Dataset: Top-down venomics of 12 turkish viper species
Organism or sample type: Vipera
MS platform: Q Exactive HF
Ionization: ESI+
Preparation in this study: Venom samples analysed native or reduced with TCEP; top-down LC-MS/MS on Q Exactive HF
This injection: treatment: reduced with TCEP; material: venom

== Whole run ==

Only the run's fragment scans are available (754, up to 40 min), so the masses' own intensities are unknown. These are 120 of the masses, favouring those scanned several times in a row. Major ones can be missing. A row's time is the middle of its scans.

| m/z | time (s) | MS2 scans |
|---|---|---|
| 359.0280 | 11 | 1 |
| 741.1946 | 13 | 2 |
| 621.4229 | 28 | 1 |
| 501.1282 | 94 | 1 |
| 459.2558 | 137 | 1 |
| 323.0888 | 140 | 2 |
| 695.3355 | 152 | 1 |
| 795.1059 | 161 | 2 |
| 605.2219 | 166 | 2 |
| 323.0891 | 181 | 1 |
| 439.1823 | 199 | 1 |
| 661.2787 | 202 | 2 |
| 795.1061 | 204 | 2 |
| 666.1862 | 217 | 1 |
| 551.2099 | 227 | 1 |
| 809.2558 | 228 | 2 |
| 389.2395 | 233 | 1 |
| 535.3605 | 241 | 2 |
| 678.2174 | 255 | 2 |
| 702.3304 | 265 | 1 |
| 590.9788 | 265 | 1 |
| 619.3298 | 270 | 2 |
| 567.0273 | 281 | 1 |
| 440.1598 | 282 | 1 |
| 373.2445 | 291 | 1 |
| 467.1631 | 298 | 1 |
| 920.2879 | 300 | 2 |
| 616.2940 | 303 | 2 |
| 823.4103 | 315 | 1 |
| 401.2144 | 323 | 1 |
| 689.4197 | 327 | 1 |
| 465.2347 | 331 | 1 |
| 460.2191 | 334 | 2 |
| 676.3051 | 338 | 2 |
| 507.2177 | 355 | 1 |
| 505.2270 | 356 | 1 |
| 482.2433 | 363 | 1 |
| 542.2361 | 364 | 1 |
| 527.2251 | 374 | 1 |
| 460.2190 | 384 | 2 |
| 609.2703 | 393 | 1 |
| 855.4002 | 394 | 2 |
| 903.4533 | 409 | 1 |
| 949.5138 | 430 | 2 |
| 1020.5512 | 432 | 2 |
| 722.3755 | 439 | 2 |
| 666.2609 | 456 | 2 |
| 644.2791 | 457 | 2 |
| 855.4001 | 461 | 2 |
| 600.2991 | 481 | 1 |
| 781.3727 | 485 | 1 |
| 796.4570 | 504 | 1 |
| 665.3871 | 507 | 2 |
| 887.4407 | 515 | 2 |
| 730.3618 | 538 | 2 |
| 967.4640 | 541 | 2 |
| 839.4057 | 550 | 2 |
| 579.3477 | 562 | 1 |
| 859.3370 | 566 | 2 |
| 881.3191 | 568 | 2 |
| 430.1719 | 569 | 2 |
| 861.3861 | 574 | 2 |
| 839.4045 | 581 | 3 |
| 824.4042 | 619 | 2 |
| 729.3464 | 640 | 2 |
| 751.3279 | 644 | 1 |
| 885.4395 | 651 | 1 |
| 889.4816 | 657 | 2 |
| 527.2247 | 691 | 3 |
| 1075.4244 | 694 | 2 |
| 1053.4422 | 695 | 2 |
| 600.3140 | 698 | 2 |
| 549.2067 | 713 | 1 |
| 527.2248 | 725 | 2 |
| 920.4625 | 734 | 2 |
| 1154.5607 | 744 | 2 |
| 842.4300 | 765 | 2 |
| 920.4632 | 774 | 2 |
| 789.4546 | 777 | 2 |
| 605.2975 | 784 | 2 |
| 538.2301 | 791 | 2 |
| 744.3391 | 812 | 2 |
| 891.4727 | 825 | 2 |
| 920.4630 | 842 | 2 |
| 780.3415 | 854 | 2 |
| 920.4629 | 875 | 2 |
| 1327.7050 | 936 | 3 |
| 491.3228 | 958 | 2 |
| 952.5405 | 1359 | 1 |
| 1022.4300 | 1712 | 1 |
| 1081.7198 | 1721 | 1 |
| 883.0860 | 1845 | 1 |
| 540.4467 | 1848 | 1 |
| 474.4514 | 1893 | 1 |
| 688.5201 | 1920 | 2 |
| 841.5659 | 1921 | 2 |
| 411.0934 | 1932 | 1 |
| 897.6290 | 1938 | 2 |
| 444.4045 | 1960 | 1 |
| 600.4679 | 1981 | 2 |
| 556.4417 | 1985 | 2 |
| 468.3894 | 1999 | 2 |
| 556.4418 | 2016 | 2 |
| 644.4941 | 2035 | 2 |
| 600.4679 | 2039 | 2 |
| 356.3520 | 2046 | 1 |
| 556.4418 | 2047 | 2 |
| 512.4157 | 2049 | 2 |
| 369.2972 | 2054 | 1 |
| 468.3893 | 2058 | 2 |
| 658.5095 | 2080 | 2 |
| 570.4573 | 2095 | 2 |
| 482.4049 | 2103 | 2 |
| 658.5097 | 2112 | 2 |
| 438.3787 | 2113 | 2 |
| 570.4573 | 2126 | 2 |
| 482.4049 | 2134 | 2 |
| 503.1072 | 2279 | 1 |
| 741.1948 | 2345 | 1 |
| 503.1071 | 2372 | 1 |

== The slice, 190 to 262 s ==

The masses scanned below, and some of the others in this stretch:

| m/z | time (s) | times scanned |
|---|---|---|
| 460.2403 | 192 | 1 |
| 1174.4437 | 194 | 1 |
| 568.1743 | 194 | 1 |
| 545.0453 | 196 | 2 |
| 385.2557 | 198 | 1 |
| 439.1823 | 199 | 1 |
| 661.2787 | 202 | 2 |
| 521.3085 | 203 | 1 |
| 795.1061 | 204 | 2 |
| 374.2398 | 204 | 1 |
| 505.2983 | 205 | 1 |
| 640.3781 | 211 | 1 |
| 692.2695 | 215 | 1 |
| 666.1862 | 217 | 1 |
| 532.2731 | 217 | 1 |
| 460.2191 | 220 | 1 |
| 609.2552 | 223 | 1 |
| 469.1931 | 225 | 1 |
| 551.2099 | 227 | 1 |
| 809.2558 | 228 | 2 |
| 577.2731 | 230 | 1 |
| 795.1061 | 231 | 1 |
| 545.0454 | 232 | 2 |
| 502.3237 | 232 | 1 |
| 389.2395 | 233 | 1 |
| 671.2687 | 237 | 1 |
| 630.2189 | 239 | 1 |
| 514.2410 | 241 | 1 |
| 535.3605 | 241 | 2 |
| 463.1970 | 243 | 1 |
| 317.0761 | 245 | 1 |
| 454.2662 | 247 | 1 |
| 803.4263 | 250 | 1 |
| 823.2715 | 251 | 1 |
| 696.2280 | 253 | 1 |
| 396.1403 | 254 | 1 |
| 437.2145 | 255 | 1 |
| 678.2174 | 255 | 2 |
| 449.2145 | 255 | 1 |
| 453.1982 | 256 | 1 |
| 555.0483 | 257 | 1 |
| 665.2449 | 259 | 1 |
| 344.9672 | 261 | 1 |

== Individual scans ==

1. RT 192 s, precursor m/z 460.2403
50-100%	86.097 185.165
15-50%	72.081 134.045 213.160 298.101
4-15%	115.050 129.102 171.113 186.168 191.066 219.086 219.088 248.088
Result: Ion C19H34N5O8+, likely [M+H]+ of C19H33N5O8; structure open. (p = 0.98). Likely class: Polypeptides.
Peak formulas, by exact mass:
  72.081 = C4H10N+
  86.097 = C5H12N+
  115.050 = C4H7N2O2+
  134.045 = C4H8NO4+
  171.113 = C8H15N2O2+
  185.165 = C10H21N2O+
  191.066 = C6H11N2O5+
  213.160 = C11H21N2O2+
  219.086 = C9H15O6+
  219.088 = C10H11N4O2+
  248.088 = C8H14N3O6+

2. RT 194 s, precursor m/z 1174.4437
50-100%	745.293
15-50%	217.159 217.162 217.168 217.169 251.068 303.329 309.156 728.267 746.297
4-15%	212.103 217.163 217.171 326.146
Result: No confident formula. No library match.

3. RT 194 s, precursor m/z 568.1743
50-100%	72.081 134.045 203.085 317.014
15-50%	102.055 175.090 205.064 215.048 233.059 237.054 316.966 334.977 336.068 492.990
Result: Low-mass fragments fit 102.055 C4H8NO2+. No confident formula. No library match.

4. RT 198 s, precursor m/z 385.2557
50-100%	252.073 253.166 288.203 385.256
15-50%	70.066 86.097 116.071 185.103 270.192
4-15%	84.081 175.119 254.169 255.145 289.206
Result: Ion C17H33N6O4+, likely [M+H]+ of C17H32N6O4; structure open. (p = 0.96).
Peak formulas, by exact mass:
  70.066 = C4H8N+
  84.081 = C5H10N+
  86.097 = C5H12N+
  116.071 = C5H10NO2+
  175.119 = C6H15N4O2+
  185.103 = C7H13N4O2+
  253.166 = C12H21N4O2+
  255.145 = C11H19N4O3+
  270.192 = C12H24N5O2+
  288.203 = C12H26N5O3+
  385.256 = C17H33N6O4+ precursor

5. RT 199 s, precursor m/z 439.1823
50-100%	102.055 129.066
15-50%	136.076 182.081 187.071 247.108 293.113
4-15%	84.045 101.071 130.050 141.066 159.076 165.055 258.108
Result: Ion C19H27N4O8+, likely [M+H]+ of C19H26N4O8; structure open. (p = 0.99). Likely class: Polypeptides.
Peak formulas, by exact mass:
  84.045 = C4H6NO+
  101.071 = C4H9N2O+
  102.055 = C4H8NO2+
  129.066 = C5H9N2O2+
  130.050 = C5H8NO3+
  136.076 = C8H10NO+
  141.066 = C6H9N2O2+
  159.076 = C6H11N2O3+
  165.055 = C9H9O3+
  182.081 = C9H12NO3+
  187.071 = C7H11N2O4+
  247.108 = C13H15N2O3+
  258.108 = C10H16N3O5+
  293.113 = C14H17N2O5+
Structure candidates for C19H26N4O8 [M+H]+, most likely first:
  CC(N)C(=O)NCC(=O)NC(CCC(=O)O)C(=O)NC(Cc1ccc(O)cc1)C(=O)O (in silico), p=0.18
  other, p=0.82

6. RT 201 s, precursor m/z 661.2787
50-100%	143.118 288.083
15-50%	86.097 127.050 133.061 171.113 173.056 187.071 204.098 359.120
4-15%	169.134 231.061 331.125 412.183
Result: Low-mass fragments fit 173.056 C6H9N2O4+, 171.113 C8H15N2O2+, 169.134 C9H17N2O+, 143.118 C7H15N2O+, 127.050 C5H7N2O2+. No confident formula. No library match.

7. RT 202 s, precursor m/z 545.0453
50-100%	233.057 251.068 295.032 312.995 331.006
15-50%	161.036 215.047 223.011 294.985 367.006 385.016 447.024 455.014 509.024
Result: Losses from the precursor: 2 H2O to 509.024. No confident formula. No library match.

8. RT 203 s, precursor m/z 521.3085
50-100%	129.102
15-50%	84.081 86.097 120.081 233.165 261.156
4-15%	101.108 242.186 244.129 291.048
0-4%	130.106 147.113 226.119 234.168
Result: Ion C25H41N6O6+, likely [M+H]+ of C25H40N6O6; structure open. (p = 0.99). Likely class: Polypeptides.
Peak formulas, by exact mass:
  84.081 = C5H10N+
  86.097 = C5H12N+
  101.108 = C5H13N2+
  120.081 = C8H10N+
  233.165 = C14H21N2O+
  242.186 = C12H24N3O2+
  244.129 = C10H18N3O4+
  261.156 = C10H21N4O4+

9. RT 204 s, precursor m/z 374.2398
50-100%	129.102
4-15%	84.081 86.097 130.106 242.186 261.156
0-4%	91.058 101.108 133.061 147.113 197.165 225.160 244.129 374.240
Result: [M+H]+ of C16H31N5O5; a weak lead is Asn-Lys-Leu, CC(C)CC(NC(=O)C(CCCCN)NC(=O)C(N)CC(N)=O)C(=O)O or something close to it. (p = 0.52). Likely class: Polypeptides.
Peak formulas, by exact mass:
  84.081 = C5H10N+
  86.097 = C5H12N+
  242.186 = C12H24N3O2+
  261.156 = C10H21N4O4+
  374.240 = C16H32N5O5+ precursor

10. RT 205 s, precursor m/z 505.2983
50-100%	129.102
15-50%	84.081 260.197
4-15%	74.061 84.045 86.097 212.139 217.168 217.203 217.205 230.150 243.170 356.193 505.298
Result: Low-mass fragments fit 86.097 C5H12N+, 84.045 C4H6NO+. No confident formula. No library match.

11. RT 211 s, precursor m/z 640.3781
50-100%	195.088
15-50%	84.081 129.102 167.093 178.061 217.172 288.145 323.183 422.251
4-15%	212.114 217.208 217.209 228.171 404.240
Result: Low-mass fragments fit 167.093 C7H11N4O+. No confident formula. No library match.

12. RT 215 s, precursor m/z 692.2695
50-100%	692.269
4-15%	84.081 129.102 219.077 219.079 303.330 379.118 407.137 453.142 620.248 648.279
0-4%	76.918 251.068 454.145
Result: Losses from the precursor: CO2 to 648.279. No confident formula. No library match.

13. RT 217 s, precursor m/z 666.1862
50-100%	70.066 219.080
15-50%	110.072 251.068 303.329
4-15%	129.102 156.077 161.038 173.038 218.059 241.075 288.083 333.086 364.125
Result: Low-mass fragments fit 156.077 C6H10N3O2+, 110.072 C5H8N3+. Often a marker: 110.072 (histidine immonium); isomers are possible. No confident formula. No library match.

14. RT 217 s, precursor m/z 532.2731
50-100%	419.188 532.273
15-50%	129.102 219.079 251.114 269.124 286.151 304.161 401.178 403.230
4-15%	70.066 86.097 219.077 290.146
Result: No confident formula. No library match.

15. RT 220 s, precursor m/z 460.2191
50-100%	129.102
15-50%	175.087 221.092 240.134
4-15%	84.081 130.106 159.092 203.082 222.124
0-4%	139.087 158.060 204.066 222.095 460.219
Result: Composition C22H30N5O6+; not identified further. (p = 0.92). Likely class: Carboxylic acids and derivatives.
Peak formulas, by exact mass:
  84.081 = C5H10N+
  159.092 = C10H11N2+
  175.087 = C10H11N2O+
  203.082 = C11H11N2O2+
  221.092 = C11H13N2O3+
  222.124 = C11H16N3O2+
  240.134 = C11H18N3O3+
  460.219 = C22H30N5O6+ precursor

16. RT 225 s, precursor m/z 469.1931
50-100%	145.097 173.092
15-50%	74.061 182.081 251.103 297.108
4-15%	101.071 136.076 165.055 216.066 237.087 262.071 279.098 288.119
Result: Ion C20H29N4O9+, likely [M+H]+ of C20H28N4O9; structure open. (p = 0.99). Likely class: Polypeptides.
Peak formulas, by exact mass:
  74.061 = C3H8NO+
  101.071 = C4H9N2O+
  136.076 = C8H10NO+
  145.097 = C6H13N2O2+
  165.055 = C9H9O3+
  173.092 = C7H13N2O3+
  182.081 = C9H12NO3+
  216.066 = C12H10NO3+
  237.087 = C11H13N2O4+
  251.103 = C12H15N2O4+
  262.071 = C13H12NO5+
  279.098 = C13H15N2O5+
  288.119 = C11H18N3O6+
  297.108 = C13H17N2O6+
Structure candidates for C20H28N4O9 [M+H]+, most likely first:
  CC(NC(=O)C(N)C(C)O)C(=O)NC(CC(=O)O)C(=O)NC(Cc1ccc(O)cc1)C(=O)O (in silico), p=0.16
  other, p=0.84

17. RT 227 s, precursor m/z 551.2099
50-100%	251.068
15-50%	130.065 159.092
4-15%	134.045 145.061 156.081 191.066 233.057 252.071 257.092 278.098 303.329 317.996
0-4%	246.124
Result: Low-mass fragments fit 159.092 C10H11N2+, 145.061 C5H9N2O3+, 130.065 C9H8N+. Often a marker: 159.092 (tryptophan immonium), 130.065 (indole methylene); isomers are possible. No confident formula. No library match.

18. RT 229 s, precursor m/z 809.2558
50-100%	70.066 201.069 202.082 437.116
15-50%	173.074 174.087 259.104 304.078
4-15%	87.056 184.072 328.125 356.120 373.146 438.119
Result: Low-mass fragments fit 174.087 C6H12N3O3+. No confident formula. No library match.

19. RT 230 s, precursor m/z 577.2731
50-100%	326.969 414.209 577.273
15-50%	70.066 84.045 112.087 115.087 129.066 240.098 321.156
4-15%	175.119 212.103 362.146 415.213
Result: Low-mass fragments fit 129.066 C5H9N2O2+, 115.087 C5H11N2O+, 112.087 C5H10N3+. No confident formula. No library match.

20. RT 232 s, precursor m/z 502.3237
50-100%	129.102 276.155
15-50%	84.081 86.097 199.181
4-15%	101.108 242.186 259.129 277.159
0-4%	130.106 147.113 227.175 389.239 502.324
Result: Ion C23H44N5O7+, likely [M+H]+ of C23H43N5O7; structure open. (p = 0.99). Likely class: Polypeptides.
Peak formulas, by exact mass:
  84.081 = C5H10N+
  86.097 = C5H12N+
  101.108 = C5H13N2+
  199.181 = C11H23N2O+
  242.186 = C12H24N3O2+
  259.129 = C11H19N2O5+
  276.155 = C11H22N3O5+
  502.324 = C23H44N5O7+ precursor

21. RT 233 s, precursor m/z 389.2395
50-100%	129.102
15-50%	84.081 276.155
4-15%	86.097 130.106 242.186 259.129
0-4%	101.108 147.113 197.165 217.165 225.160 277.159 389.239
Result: Level 3: related to the [M+H]+ ion of H-Lys-Leu-OH, CC(C)CC(NC(=O)C(N)CCCCN)C(=O)O, with +C5H7NO3 (+129.0426 Da). (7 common, 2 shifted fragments) Formula C17H32N4O6, [M+H]+. The formula is firmer than the structure.
Peak formulas, by exact mass:
  84.081 = C5H10N+
  86.097 = C5H12N+
  101.108 = C5H13N2+
  147.113 = C6H15N2O2+
  197.165 = C11H21N2O+
  225.160 = C12H21N2O2+
  242.186 = C12H24N3O2+
  259.129 = C11H19N2O5+
  276.155 = C11H22N3O5+
  389.239 = C17H33N4O6+ precursor

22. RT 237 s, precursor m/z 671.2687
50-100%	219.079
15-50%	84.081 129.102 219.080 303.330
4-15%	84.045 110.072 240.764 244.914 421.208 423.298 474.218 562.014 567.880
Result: Low-mass fragments fit 110.072 C5H8N3+, 84.081 C5H10N+. Often a marker: 84.081 (lysine or pipecolate immonium); isomers are possible. No confident formula. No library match.

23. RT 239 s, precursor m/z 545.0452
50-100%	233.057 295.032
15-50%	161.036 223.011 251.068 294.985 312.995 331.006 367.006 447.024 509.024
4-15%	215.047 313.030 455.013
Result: Losses from the precursor: 2 H2O to 509.024. No confident formula. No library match.

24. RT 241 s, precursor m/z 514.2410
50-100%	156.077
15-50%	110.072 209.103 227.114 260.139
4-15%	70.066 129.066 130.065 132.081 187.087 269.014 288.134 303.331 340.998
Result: Tentative composition C24H32N7O6+. (p = 0.83).
Peak formulas, by exact mass:
  70.066 = C4H8N+
  110.072 = C5H8N3+
  129.066 = C5H9N2O2+
  130.065 = C9H8N+
  132.081 = C9H10N+
  156.077 = C6H10N3O2+
  187.087 = C11H11N2O+
  209.103 = C9H13N4O2+
  227.114 = C9H15N4O3+
  260.139 = C14H18N3O2+
  288.134 = C15H18N3O3+

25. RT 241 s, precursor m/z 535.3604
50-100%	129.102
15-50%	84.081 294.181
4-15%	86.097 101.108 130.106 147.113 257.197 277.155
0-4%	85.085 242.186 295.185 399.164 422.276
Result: Ion C27H47N6O5+, likely [M+H]+ of C27H46N6O5; structure open. (p = 1.00). Likely class: Polypeptides.
Peak formulas, by exact mass:
  84.081 = C5H10N+
  86.097 = C5H12N+
  101.108 = C5H13N2+
  147.113 = C6H15N2O2+
  257.197 = C12H25N4O2+
  277.155 = C15H21N2O3+
  294.181 = C15H24N3O3+
Structure candidates for C27H46N6O5 [M+H]+, most likely first:
  CCC(C)C(N)C(=O)NC(CCCCN)C(=O)NC(CCCCN)C(=O)NC(Cc1ccccc1)C(=O)O (in silico), p=0.09
  CC(C)CC(N)C(=O)NC(CCCCN)C(=O)NC(CCCCN)C(=O)NC(Cc1ccccc1)C(=O)O (in silico), p=0.03
  other, p=0.88

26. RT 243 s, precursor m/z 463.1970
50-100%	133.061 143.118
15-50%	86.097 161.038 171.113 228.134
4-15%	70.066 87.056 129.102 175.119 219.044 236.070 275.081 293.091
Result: Ion C17H31N6O7S+, likely [M+H]+ of C17H30N6O7S; structure open. (p = 0.99).
Peak formulas, by exact mass:
  70.066 = C4H8N+
  86.097 = C5H12N+
  87.056 = C3H7N2O+
  133.061 = C4H9N2O3+
  143.118 = C7H15N2O+
  171.113 = C8H15N2O2+
  175.119 = C6H15N4O2+
  228.134 = C10H18N3O3+
  275.081 = C9H15N4O4S+
  293.091 = C9H17N4O5S+

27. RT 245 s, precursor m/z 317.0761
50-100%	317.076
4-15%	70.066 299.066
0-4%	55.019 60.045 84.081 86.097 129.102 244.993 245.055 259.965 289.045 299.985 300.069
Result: Losses from the precursor: H2O to 299.066, C2H4 to 289.045. No confident formula. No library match.

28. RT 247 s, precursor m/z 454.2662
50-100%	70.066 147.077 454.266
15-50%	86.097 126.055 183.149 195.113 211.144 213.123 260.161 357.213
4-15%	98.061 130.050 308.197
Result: Ion C21H36N5O6+, likely [M+H]+ of C21H35N5O6; structure open. (p = 0.99).
Peak formulas, by exact mass:
  70.066 = C4H8N+
  86.097 = C5H12N+
  98.061 = C5H8NO+
  126.055 = C6H8NO2+
  130.050 = C5H8NO3+
  147.077 = C5H11N2O3+
  183.149 = C10H19N2O+
  195.113 = C10H15N2O2+
  211.144 = C11H19N2O2+
  213.123 = C10H17N2O3+
  260.161 = C11H22N3O4+
  308.197 = C16H26N3O3+
  357.213 = C16H29N4O5+
  454.266 = C21H36N5O6+ precursor

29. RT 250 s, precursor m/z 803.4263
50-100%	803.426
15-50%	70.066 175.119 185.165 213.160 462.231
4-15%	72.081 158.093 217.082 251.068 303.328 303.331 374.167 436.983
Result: Low-mass fragments fit 158.093 C6H12N3O2+. No confident formula. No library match.

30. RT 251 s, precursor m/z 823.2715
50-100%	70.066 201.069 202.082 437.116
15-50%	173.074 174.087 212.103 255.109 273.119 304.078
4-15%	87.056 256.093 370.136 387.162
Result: Low-mass fragments fit 174.087 C6H12N3O3+. No confident formula. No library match.

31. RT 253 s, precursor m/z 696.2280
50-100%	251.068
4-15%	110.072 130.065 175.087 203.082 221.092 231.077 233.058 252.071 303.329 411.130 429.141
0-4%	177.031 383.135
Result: Low-mass fragments fit 130.065 C9H8N+, 110.072 C5H8N3+. No confident formula. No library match.

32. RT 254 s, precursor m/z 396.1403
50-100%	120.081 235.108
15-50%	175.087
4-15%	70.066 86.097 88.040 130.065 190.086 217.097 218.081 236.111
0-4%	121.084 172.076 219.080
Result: [M+H]+ of C17H21N3O8; a weak lead is Asp-Phe-Asp, NC(CC(=O)O)C(=O)NC(Cc1ccccc1)C(=O)NC(CC(=O)O)C(=O)O or something close to it. (p = 0.70). Likely class: Polypeptides.
Peak formulas, by exact mass:
  70.066 = C4H8N+
  86.097 = C5H12N+
  88.040 = C3H6NO2+
  120.081 = C8H10N+
  130.065 = C9H8N+
  175.087 = C10H11N2O+
  190.086 = C11H12NO2+
  217.097 = C12H13N2O2+
  218.081 = C12H12NO3+
  235.108 = C12H15N2O3+

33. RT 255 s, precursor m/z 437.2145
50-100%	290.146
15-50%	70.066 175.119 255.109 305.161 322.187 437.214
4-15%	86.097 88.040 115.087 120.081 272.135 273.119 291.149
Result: [M+H]+ of C19H28N6O6; a weak lead is Asp-Arg-Phe, NC(N)=NCCCC(NC(=O)C(N)CC(=O)O)C(=O)NC(Cc1ccccc1)C(=O)O or something close to it. (p = 0.52).
Peak formulas, by exact mass:
  70.066 = C4H8N+
  86.097 = C5H12N+
  88.040 = C3H6NO2+
  115.087 = C5H11N2O+
  120.081 = C8H10N+
  175.119 = C6H15N4O2+
  255.109 = C10H15N4O4+
  272.135 = C10H18N5O4+
  273.119 = C10H17N4O5+
  290.146 = C10H20N5O5+
  305.161 = C15H21N4O3+
  322.187 = C15H24N5O3+
  437.214 = C19H29N6O6+ precursor
Structure candidates for C19H28N6O6 [M+H]+, most likely first:
  Asp-Arg-Phe, NC(N)=NCCCC(NC(=O)C(N)CC(=O)O)C(=O)NC(Cc1ccccc1)C(=O)O, p=0.35
  other, p=0.65

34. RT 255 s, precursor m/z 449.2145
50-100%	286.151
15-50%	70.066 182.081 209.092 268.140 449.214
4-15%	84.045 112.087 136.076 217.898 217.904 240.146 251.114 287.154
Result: Ion C20H29N6O6+, likely [M+H]+ of C20H28N6O6; structure open. (p = 0.95).
Peak formulas, by exact mass:
  70.066 = C4H8N+
  84.045 = C4H6NO+
  112.087 = C5H10N3+
  136.076 = C8H10NO+
  182.081 = C9H12NO3+
  209.092 = C10H13N2O3+
  240.146 = C10H18N5O2+
  251.114 = C11H15N4O3+
  268.140 = C11H18N5O3+
  286.151 = C11H20N5O4+
  449.214 = C20H29N6O6+ precursor

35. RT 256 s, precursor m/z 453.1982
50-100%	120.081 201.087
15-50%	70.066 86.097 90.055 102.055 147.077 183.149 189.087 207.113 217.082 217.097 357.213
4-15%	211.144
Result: Ion C20H29N4O8+, likely [M+H]+ of C20H28N4O8; structure open. (p = 0.96).
Peak formulas, by exact mass:
  70.066 = C4H8N+
  86.097 = C5H12N+
  90.055 = C3H8NO2+
  102.055 = C4H8NO2+
  120.081 = C8H10N+
  147.077 = C5H11N2O3+
  183.149 = C10H19N2O+
  189.087 = C7H13N2O4+
  201.087 = C8H13N2O4+
  207.113 = C11H15N2O2+
  211.144 = C11H19N2O2+
  217.082 = C8H13N2O5+
  217.097 = C12H13N2O2+
Structure candidates for C20H28N4O8 [M+H]+, most likely first:
  CC(NC(=O)C(CCC(=O)O)NC(=O)C(CO)NC(=O)C(N)Cc1ccccc1)C(=O)O (in silico), p=0.15
  other, p=0.85

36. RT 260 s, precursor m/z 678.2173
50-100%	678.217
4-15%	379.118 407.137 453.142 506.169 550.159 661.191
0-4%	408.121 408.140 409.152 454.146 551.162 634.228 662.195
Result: Losses from the precursor: NH3 to 661.191, CO2 to 634.228. Tentative formulas, best first: C27H40N3O15S+, score 0.74; C33H37NNaO13+, score 0.10. If right, neutral C27H39N3O15S, [M+H]+. If C27H40N3O15S+: assigned product ions: 661.191 C27H37N2O15S+, 634.228 C26H40N3O13S+, 550.159 C22H32NO13S+, 506.169 C21H32NO11S+, 453.142 C18H29O11S+, 409.152 C17H29O9S+, 407.137 C17H27O9S+, 379.118 C14H23N2O8S+. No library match.

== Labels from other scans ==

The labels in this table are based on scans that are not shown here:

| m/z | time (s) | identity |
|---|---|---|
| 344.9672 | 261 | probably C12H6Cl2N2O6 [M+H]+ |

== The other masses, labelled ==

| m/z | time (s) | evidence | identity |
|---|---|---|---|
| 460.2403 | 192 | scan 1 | probably C19H33N5O8 [M+H]+ |
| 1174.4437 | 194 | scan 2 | unassigned |
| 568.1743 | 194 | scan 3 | unassigned |
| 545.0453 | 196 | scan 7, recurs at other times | unassigned (perhaps background, or a peak's tail) |
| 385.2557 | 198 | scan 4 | probably C17H32N6O4 [M+H]+ |
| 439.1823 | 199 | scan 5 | probably C19H26N4O8 [M+H]+ |
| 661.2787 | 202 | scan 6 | unassigned |
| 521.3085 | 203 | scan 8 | probably C25H40N6O6 [M+H]+ |
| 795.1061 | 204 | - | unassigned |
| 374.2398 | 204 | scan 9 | tentatively Asn-Lys-Leu or an isomer, C16H31N5O5 [M+H]+ |
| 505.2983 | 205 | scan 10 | unassigned |
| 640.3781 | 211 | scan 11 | unassigned |
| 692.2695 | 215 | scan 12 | unassigned |
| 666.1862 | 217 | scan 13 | unassigned |
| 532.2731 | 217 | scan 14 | unassigned |
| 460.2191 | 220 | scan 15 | C22H30N5O6+ |
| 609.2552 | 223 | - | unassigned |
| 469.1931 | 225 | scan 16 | probably C20H28N4O9 [M+H]+ |
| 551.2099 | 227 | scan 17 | unassigned |
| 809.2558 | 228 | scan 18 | unassigned |
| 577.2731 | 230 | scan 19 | unassigned |
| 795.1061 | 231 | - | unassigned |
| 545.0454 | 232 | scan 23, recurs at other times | unassigned (perhaps background, or a peak's tail) |
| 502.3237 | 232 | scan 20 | probably C23H43N5O7 [M+H]+ |
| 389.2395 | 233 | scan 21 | probably C17H32N4O6 [M+H]+ |
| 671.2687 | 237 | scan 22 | unassigned |
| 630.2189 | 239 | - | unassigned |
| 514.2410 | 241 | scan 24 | tentatively C24H32N7O6+ |
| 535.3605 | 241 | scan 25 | probably C27H46N6O5 [M+H]+ |
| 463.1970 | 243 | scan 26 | probably C17H30N6O7S [M+H]+ |
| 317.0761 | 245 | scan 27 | unassigned |
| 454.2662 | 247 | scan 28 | probably C21H35N5O6 [M+H]+ |
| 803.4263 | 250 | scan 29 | unassigned |
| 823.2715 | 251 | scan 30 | unassigned |
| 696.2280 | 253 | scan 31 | unassigned |
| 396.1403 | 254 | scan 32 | tentatively Asp-Phe-Asp or an isomer, C17H21N3O8 [M+H]+ |
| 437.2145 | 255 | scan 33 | tentatively Asp-Arg-Phe or an isomer, C19H28N6O6 [M+H]+ |
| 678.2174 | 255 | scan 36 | unassigned |
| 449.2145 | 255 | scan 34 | probably C20H28N6O6 [M+H]+ |
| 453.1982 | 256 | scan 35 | probably C20H28N4O8 [M+H]+ |
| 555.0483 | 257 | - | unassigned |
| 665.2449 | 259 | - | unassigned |